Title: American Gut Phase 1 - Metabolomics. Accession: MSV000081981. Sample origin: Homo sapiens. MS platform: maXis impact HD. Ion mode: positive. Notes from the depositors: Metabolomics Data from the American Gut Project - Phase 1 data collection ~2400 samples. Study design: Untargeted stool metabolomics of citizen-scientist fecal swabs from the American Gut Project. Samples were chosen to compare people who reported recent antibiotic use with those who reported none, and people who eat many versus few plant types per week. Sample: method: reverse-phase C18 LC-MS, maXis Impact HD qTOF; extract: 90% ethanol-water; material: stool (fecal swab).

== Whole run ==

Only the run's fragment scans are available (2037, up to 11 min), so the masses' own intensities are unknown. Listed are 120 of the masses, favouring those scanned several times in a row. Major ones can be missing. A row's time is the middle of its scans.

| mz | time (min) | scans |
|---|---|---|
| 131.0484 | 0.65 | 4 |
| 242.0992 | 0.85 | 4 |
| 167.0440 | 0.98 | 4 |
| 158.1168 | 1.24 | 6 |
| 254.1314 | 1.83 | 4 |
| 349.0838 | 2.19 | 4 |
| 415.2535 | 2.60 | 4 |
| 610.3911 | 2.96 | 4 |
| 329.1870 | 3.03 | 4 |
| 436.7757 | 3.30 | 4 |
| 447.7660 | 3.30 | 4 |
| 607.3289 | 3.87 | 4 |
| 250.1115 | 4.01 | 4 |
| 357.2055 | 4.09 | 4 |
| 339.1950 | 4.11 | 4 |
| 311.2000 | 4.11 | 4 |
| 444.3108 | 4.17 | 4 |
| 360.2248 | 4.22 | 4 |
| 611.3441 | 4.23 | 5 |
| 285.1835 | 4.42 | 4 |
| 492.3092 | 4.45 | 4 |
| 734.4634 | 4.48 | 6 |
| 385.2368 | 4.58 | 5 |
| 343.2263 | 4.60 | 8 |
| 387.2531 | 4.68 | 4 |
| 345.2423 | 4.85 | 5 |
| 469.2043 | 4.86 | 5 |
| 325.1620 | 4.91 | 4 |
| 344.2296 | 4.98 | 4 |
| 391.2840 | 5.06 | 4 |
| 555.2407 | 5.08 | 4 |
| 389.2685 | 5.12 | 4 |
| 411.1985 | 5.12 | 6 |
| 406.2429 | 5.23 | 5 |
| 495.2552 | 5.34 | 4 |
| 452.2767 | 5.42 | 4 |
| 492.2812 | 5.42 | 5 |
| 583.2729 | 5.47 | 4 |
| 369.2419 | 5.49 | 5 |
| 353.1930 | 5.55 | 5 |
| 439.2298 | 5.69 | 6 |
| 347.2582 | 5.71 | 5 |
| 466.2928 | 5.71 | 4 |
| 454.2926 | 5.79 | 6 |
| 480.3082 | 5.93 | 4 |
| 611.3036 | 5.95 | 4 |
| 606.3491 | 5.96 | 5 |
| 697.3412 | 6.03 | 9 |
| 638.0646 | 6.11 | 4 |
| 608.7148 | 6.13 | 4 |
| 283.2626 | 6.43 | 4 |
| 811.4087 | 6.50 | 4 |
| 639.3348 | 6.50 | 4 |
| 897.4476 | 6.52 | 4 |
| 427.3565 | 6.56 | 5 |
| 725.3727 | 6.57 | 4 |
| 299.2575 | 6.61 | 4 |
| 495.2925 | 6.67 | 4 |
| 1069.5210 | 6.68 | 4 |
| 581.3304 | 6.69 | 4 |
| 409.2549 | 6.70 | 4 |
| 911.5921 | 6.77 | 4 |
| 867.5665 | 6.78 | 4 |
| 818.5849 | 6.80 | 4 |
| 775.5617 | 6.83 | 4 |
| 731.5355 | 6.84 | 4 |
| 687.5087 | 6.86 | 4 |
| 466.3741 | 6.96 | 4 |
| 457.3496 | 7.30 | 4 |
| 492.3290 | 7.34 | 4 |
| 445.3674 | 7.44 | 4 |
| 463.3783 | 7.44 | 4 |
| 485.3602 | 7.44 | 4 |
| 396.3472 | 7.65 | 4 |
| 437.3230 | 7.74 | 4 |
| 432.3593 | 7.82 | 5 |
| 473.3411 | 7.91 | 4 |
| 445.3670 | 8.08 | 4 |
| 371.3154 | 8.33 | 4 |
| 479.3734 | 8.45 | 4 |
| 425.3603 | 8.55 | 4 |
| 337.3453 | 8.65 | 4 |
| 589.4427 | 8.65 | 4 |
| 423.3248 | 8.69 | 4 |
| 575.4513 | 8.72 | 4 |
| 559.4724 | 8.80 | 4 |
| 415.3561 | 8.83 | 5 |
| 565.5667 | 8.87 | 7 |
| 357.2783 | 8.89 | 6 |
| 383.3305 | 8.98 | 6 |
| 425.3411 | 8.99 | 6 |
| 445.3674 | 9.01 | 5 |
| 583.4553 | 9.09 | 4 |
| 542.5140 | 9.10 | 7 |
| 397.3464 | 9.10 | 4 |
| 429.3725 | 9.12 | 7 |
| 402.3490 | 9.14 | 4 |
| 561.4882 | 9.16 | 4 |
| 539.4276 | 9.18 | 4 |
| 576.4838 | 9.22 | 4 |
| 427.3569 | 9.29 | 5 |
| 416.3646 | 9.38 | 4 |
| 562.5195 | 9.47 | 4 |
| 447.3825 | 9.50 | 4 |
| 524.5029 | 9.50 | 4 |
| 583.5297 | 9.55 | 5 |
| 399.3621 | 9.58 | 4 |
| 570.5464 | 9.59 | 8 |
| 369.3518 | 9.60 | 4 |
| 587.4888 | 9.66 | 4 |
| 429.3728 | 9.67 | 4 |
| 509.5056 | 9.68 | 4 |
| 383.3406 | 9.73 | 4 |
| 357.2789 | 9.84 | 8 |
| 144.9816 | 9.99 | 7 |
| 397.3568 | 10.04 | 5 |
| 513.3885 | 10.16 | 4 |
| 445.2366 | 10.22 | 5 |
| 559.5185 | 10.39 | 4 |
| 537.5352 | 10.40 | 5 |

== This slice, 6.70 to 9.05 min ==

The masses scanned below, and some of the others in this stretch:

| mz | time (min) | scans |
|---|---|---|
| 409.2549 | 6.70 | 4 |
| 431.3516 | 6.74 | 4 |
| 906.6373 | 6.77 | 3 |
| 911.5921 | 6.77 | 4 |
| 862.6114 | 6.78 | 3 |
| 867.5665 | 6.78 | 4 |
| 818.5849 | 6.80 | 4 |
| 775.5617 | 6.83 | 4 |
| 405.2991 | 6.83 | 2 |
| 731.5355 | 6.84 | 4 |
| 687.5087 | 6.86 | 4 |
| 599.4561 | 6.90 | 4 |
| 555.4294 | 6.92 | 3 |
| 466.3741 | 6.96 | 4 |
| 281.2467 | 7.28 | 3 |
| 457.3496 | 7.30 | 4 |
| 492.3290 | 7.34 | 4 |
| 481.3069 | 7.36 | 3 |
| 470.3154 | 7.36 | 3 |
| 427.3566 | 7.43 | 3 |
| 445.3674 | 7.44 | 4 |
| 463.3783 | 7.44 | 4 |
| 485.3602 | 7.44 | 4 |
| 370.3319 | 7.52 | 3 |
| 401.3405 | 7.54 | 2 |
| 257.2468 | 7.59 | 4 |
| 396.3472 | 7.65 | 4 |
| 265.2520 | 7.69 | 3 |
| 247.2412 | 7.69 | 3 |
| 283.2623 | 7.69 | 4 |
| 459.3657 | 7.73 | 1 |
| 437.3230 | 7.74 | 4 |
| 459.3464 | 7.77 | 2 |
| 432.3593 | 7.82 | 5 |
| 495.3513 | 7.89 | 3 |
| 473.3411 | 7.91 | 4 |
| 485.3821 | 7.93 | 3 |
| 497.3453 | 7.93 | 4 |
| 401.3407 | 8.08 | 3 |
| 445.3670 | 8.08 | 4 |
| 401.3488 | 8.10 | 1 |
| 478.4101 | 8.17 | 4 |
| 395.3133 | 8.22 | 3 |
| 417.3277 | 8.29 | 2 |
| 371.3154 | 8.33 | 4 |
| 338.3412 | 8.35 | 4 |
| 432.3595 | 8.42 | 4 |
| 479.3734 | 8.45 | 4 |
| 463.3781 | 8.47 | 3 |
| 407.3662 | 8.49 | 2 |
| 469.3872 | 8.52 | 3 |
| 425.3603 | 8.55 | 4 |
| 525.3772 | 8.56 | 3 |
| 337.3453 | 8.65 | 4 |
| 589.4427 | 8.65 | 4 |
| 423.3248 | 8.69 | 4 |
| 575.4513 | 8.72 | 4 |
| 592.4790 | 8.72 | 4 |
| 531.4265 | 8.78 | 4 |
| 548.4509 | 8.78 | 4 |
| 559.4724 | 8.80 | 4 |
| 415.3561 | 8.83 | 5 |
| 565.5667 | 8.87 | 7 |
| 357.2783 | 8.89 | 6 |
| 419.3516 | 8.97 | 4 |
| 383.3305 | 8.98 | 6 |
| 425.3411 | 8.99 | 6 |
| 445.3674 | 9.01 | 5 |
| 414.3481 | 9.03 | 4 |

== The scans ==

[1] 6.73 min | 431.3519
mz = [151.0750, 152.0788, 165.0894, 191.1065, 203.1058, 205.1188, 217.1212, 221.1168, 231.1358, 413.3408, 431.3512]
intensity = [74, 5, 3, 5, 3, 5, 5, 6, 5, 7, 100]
The ion is C28H47O3+. Confidence 1.00. Likely class: Prenol lipids.

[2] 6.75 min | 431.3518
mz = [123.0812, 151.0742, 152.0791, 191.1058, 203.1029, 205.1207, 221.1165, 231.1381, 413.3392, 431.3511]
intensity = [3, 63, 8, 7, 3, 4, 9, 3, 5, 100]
The ion is C28H47O3+. Confidence 1.00.

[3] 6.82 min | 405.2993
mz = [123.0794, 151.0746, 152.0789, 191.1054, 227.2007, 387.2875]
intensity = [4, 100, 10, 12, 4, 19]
The ion is C25H41O4+. Confidence 1.00. Likely class: Prenol lipids.

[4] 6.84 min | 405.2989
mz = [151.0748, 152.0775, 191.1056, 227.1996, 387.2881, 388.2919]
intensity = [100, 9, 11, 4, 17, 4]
The ion is C25H41O4+. Confidence 1.00. Likely class: Prenol lipids.

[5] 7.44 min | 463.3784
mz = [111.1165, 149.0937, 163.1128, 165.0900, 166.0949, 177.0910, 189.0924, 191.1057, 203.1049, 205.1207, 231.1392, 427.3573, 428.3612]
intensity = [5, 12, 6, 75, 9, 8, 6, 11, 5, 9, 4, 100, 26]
[M+H]+ of C29H50O4; a weak lead is Cc1c(C)c2c(c(C)c1O)CCC(C)(CCCC(C)CCCC(C)(O)CCCC(C)(C)O)O2 or something close to it. Confidence 0.51.
Possible structures for C29H50O4 [M+H]+ (probability): 0.37 Cc1c(C)c2c(c(C)c1O)CCC(C)(CCCC(C)CCCC(C)(O)CCCC(C)(C)O)O2; 0.10 CC1=C(C)C(=O)C(CCC(C)(O)CCCC(C)CCCC(C)CCCC(C)(C)O)=C(C)C1=O; 0.09 Cc1c(C)c2c(c(C)c1O)CCC(C)(CCCC(C)CC(O)CC(C)CCCC(C)(C)O)O2; 0.04 Cc1c(C)c2c(c(C)c1O)CC(O)C(C)(CCCC(C)CCCC(C)CCCC(C)CO)O2 (in silico); 0.40 none of these

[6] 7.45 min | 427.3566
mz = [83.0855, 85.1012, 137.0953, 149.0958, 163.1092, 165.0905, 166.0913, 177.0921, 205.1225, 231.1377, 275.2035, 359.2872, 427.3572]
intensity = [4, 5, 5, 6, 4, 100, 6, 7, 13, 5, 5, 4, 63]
Comes out with scan 5, and the two masses fit one molecule, C29H50O4, as [M+H]+ there and [M+H-2H2O]+ here. So this ion is probably C29H47O2+.
Possible structures for C29H46O2 [M+H]+ (probability): 0.34 CC(C)=CCCC(C)=CCCC(C)CCCC1(C)CCc2c(C)c(O)c(C)c(C)c2O1; 0.66 none of these

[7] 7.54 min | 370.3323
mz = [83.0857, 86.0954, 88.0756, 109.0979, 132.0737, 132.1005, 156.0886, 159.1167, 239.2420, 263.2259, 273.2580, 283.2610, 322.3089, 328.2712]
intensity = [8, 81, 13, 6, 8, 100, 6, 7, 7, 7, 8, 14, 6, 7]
Likely formula C22H43NO3 ([M+H]+, ion C22H44NO3+). Confidence 0.95. Likely class: Carboxylic acids and derivatives.
Possible structures for C22H43NO3 [M+H]+ (probability): 0.38 Leu-C16:0, CCCCCCCCCCCCCCCC(=O)NC(CC(C)C)C(=O)O; 0.15 N-Palmitoyl isoleucine, CCCCCCCCCCCCCCCC(=O)NC(C(=O)O)C(C)CC; 0.47 none of these

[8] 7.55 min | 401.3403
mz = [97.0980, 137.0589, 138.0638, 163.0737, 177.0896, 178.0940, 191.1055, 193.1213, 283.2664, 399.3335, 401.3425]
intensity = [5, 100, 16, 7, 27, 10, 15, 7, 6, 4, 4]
The ion is C27H45O2+. Confidence 0.99. Likely class: Prenol lipids.

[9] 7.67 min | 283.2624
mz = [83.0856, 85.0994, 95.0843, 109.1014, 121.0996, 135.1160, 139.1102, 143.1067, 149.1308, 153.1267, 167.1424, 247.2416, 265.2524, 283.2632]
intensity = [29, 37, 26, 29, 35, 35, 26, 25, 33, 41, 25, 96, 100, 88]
The ion is C18H35O2+. Confidence 1.00.

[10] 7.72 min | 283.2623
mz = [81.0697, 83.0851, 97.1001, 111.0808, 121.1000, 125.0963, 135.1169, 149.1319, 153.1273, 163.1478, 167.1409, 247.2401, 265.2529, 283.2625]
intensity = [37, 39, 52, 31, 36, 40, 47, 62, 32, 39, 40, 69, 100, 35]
The ion is C18H35O2+. Confidence 1.00.

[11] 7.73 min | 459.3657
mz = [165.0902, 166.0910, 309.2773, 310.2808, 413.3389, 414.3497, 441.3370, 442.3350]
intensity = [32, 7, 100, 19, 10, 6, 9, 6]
Likely formula C26H50O6 ([M+H]+, ion C26H51O6+). Confidence 0.95. Likely class: Fatty Acyls.

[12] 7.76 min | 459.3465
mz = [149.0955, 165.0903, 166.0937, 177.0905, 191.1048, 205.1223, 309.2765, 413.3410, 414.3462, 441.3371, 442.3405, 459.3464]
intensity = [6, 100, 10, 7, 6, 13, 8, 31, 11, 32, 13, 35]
The ion is C29H47O4+. Confidence 0.99.

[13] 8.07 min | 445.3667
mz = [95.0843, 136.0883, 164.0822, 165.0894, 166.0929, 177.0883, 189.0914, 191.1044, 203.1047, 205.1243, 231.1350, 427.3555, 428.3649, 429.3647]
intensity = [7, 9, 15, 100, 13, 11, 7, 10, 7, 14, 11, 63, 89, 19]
The ion is C29H49O3+. Confidence 1.00. Likely class: Prenol lipids.

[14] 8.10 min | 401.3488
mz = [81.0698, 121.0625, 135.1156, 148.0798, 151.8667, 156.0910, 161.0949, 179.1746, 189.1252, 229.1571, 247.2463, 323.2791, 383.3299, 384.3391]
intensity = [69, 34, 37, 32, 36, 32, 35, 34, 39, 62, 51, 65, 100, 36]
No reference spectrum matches. No confident formula. Fragments with one fitting formula: 135.1156 C10H15+, 81.0698 C6H9+.

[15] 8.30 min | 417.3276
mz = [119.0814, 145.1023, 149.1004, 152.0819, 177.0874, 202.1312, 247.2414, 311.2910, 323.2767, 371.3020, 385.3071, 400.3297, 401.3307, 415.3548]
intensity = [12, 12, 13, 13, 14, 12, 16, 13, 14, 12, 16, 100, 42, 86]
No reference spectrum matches. No confident formula.

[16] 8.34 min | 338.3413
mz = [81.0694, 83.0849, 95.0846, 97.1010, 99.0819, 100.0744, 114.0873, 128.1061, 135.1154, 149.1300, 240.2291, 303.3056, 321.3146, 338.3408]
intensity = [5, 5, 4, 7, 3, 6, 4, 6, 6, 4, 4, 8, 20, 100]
Likely formula C22H43NO ([M+H]+, ion C22H44NO+). Confidence 0.96. Likely class: Fatty Acyls.

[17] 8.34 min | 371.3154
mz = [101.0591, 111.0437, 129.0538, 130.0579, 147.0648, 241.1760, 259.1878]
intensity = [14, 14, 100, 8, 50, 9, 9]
[M+H]+, C22H42O4, CCCCC(CC)COC(=O)CCCCC(=O)OCC(CC)CCCC, Di(2-ethylhexyl) adipate [level 2]

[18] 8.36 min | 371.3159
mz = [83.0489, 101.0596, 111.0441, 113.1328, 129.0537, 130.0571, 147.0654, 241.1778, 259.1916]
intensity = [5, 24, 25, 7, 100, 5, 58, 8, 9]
C22H42O4, [M+H]+: Di(2-ethylhexyl) adipate or an isomer (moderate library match). C(C)CCC(CC)COC(=O)CCCCC(=O)OCC(CC)CCCC. Belongs to Lipids and lipid-like molecules > Fatty Acyls.

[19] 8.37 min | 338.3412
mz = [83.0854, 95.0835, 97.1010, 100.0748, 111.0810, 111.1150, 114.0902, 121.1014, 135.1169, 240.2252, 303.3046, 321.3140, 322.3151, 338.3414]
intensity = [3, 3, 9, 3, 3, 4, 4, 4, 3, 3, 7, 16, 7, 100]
Likely formula C22H43NO ([M+H]+, ion C22H44NO+). Confidence 0.95. Likely class: Fatty Acyls.

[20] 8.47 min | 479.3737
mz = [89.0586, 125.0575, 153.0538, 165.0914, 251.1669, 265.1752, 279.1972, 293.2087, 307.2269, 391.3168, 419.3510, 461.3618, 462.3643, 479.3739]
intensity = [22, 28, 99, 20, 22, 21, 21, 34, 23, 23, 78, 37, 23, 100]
The ion is C29H51O5+. Confidence 0.94.

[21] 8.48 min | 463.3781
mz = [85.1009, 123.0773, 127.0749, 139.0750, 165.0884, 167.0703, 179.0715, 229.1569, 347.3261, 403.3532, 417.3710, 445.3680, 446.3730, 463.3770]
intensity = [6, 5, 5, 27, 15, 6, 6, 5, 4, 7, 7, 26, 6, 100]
The ion is C29H51O4+. Confidence 0.93.

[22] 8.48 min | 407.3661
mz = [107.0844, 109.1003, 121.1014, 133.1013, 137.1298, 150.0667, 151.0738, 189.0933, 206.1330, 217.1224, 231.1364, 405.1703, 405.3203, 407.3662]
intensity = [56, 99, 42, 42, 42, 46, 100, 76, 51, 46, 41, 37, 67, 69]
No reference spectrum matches. No confident formula. Fragments with one fitting formula: 133.1013 C10H13+, 121.1014 C9H13+, 109.1003 C8H13+, 107.0844 C8H11+.

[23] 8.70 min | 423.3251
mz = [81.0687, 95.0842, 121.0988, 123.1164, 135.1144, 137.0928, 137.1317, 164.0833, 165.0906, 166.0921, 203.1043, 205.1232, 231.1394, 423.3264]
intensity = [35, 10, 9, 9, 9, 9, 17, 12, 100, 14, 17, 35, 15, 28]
The ion is C29H43O2+. Confidence 1.00. Likely class: Prenol lipids.

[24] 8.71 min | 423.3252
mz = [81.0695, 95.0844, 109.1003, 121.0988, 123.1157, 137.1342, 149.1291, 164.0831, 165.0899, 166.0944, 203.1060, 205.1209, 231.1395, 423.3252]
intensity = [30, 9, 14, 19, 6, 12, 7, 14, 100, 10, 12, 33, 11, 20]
The ion is C29H43O2+. Confidence 1.00. Likely class: Prenol lipids.

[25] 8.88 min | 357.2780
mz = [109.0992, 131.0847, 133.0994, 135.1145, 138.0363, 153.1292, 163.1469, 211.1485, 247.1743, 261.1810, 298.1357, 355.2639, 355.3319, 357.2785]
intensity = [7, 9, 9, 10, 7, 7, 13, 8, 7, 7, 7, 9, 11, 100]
Tentative composition C24H37O2+.

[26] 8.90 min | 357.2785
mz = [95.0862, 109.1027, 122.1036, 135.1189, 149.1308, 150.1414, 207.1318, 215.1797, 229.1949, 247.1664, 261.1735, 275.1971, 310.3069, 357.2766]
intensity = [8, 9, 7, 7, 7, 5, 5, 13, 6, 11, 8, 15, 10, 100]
Tentative composition C24H37O2+.

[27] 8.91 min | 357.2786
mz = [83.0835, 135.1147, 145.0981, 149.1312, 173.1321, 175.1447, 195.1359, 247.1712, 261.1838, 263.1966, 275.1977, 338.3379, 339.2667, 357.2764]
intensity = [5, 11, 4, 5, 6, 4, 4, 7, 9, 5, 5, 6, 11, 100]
The ion is C24H37O2+.

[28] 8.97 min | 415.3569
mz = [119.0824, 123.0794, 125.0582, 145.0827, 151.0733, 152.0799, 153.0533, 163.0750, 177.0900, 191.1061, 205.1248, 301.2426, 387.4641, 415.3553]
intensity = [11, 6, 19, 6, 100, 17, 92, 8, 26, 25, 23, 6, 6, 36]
Tentative composition C28H47O2+. This scan alone may not settle the call. Some main peaks are unassigned, so the spectrum may be mixed.

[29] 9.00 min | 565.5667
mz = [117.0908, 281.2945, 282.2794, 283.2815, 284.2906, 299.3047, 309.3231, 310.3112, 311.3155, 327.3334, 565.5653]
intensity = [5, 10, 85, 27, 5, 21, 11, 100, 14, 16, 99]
The ion is C36H73N2O2+. This scan alone may not settle the call.

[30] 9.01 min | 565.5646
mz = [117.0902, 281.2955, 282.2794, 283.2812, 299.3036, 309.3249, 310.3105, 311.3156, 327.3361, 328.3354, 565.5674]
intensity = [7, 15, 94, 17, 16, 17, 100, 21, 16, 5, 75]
[M+H]+ of C36H72N2O2; probably N-[2-(hexadecanoylamino)ethyl]octadecanamide, CCCCCCCCCCCCCCCCCC(=O)NCCNC(=O)CCCCCCCCCCCCCCC or a near isomer. Confidence 0.73.

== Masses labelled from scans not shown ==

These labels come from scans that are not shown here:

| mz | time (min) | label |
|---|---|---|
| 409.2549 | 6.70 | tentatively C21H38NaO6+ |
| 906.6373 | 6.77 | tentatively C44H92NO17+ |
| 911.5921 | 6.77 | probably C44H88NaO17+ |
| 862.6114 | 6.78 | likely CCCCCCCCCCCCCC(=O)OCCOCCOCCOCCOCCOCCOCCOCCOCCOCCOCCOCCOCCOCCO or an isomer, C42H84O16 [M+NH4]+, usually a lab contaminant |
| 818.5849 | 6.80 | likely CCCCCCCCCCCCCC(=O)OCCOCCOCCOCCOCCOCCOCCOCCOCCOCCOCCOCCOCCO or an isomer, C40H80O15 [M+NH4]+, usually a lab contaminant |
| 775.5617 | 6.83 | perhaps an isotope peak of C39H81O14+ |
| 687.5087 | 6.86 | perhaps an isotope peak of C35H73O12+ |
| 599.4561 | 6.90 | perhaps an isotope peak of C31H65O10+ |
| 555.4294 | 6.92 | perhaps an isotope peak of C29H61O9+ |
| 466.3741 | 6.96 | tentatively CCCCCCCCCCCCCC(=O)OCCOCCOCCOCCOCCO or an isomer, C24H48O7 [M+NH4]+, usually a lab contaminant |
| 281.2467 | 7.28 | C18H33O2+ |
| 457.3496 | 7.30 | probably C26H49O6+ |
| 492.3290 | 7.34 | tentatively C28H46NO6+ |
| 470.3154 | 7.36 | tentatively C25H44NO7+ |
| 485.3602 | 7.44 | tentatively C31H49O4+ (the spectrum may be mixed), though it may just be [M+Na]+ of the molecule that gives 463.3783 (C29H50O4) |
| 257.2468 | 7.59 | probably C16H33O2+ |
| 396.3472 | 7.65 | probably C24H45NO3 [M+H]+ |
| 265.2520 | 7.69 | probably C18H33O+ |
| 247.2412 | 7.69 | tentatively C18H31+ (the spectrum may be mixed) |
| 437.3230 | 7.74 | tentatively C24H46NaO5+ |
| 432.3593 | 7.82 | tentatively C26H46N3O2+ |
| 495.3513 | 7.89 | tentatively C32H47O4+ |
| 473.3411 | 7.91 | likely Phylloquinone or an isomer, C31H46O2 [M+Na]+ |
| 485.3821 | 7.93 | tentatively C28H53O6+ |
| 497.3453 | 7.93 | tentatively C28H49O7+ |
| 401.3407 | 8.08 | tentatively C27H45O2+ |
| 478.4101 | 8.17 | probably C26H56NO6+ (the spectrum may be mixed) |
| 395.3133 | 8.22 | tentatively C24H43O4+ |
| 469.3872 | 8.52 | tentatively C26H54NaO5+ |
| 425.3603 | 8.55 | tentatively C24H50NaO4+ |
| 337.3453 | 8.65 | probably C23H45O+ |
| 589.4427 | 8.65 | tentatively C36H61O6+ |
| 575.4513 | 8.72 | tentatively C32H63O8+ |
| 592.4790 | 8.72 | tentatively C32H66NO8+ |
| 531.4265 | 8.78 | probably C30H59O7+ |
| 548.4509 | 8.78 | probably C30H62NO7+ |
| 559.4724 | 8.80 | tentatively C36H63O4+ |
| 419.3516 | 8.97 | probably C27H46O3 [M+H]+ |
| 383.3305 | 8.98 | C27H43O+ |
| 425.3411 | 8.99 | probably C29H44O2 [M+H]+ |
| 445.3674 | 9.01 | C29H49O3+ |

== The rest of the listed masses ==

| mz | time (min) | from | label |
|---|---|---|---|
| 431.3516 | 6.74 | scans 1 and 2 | C28H47O3+ |
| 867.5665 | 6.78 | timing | probably [M+Na]+ of the molecule that gives 862.6114 (C42H84O16), usually a lab contaminant |
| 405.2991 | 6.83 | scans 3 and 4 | C25H41O4+ |
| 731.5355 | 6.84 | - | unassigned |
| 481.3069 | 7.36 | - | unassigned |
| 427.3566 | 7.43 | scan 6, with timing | probably [M+H-2H2O]+ of the molecule that gives 463.3783 (C29H50O4) |
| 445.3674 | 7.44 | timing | probably [M+H-H2O]+ of the molecule that gives 463.3783 (C29H50O4) |
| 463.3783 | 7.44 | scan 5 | tentatively Cc1c(C)c2c(c(C)c1O)CCC(C)(CCCC(C)CCCC(C)(O)CCCC(C)(C)O)O2 or an isomer, C29H50O4 [M+H]+ |
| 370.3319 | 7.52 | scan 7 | probably C22H43NO3 [M+H]+ |
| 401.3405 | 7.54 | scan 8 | C27H45O2+ |
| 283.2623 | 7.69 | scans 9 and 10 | C18H35O2+ |
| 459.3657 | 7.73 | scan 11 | probably C26H50O6 [M+H]+ |
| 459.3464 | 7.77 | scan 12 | C29H47O4+ |
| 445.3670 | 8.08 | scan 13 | C29H49O3+ |
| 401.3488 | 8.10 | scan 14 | unassigned |
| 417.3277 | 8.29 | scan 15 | unassigned |
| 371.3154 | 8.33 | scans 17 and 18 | putatively Di(2-ethylhexyl) adipate, C22H42O4 [M+H]+, usually a lab contaminant |
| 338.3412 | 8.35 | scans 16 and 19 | probably C22H43NO [M+H]+ |
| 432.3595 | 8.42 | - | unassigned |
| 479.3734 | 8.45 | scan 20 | C29H51O5+ |
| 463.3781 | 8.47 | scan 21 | C29H51O4+ |
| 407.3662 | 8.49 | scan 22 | unassigned |
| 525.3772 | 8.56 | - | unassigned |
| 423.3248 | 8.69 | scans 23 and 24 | C29H43O2+ |
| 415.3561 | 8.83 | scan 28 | tentatively C28H47O2+ (the spectrum may be mixed) |
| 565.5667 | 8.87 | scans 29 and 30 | likely N-[2-(hexadecanoylamino)ethyl]octadecanamide or an isomer, C36H72N2O2 [M+H]+, usually a lab contaminant |
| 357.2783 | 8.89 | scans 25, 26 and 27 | tentatively C24H37O2+ |
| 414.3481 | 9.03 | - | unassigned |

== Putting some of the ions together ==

- At 6.78 min, 2 masses probably come from one molecule, likely CCCCCCCCCCCCCC(=O)OCCOCCOCCOCCOCCOCCOCCOCCOCCOCCOCCOCCOCCOCCO or an isomer (C42H84O16), usually a lab contaminant: 862.6114 [M+NH4]+ and 867.5665 [M+Na]+.
- At 7.44 min, 3 masses probably come from one molecule, tentatively Cc1c(C)c2c(c(C)c1O)CCC(C)(CCCC(C)CCCC(C)(O)CCCC(C)(C)O)O2 or an isomer (C29H50O4): 463.3783 [M+H]+, 445.3674 [M+H-H2O]+ and 427.3566 [M+H-2H2O]+.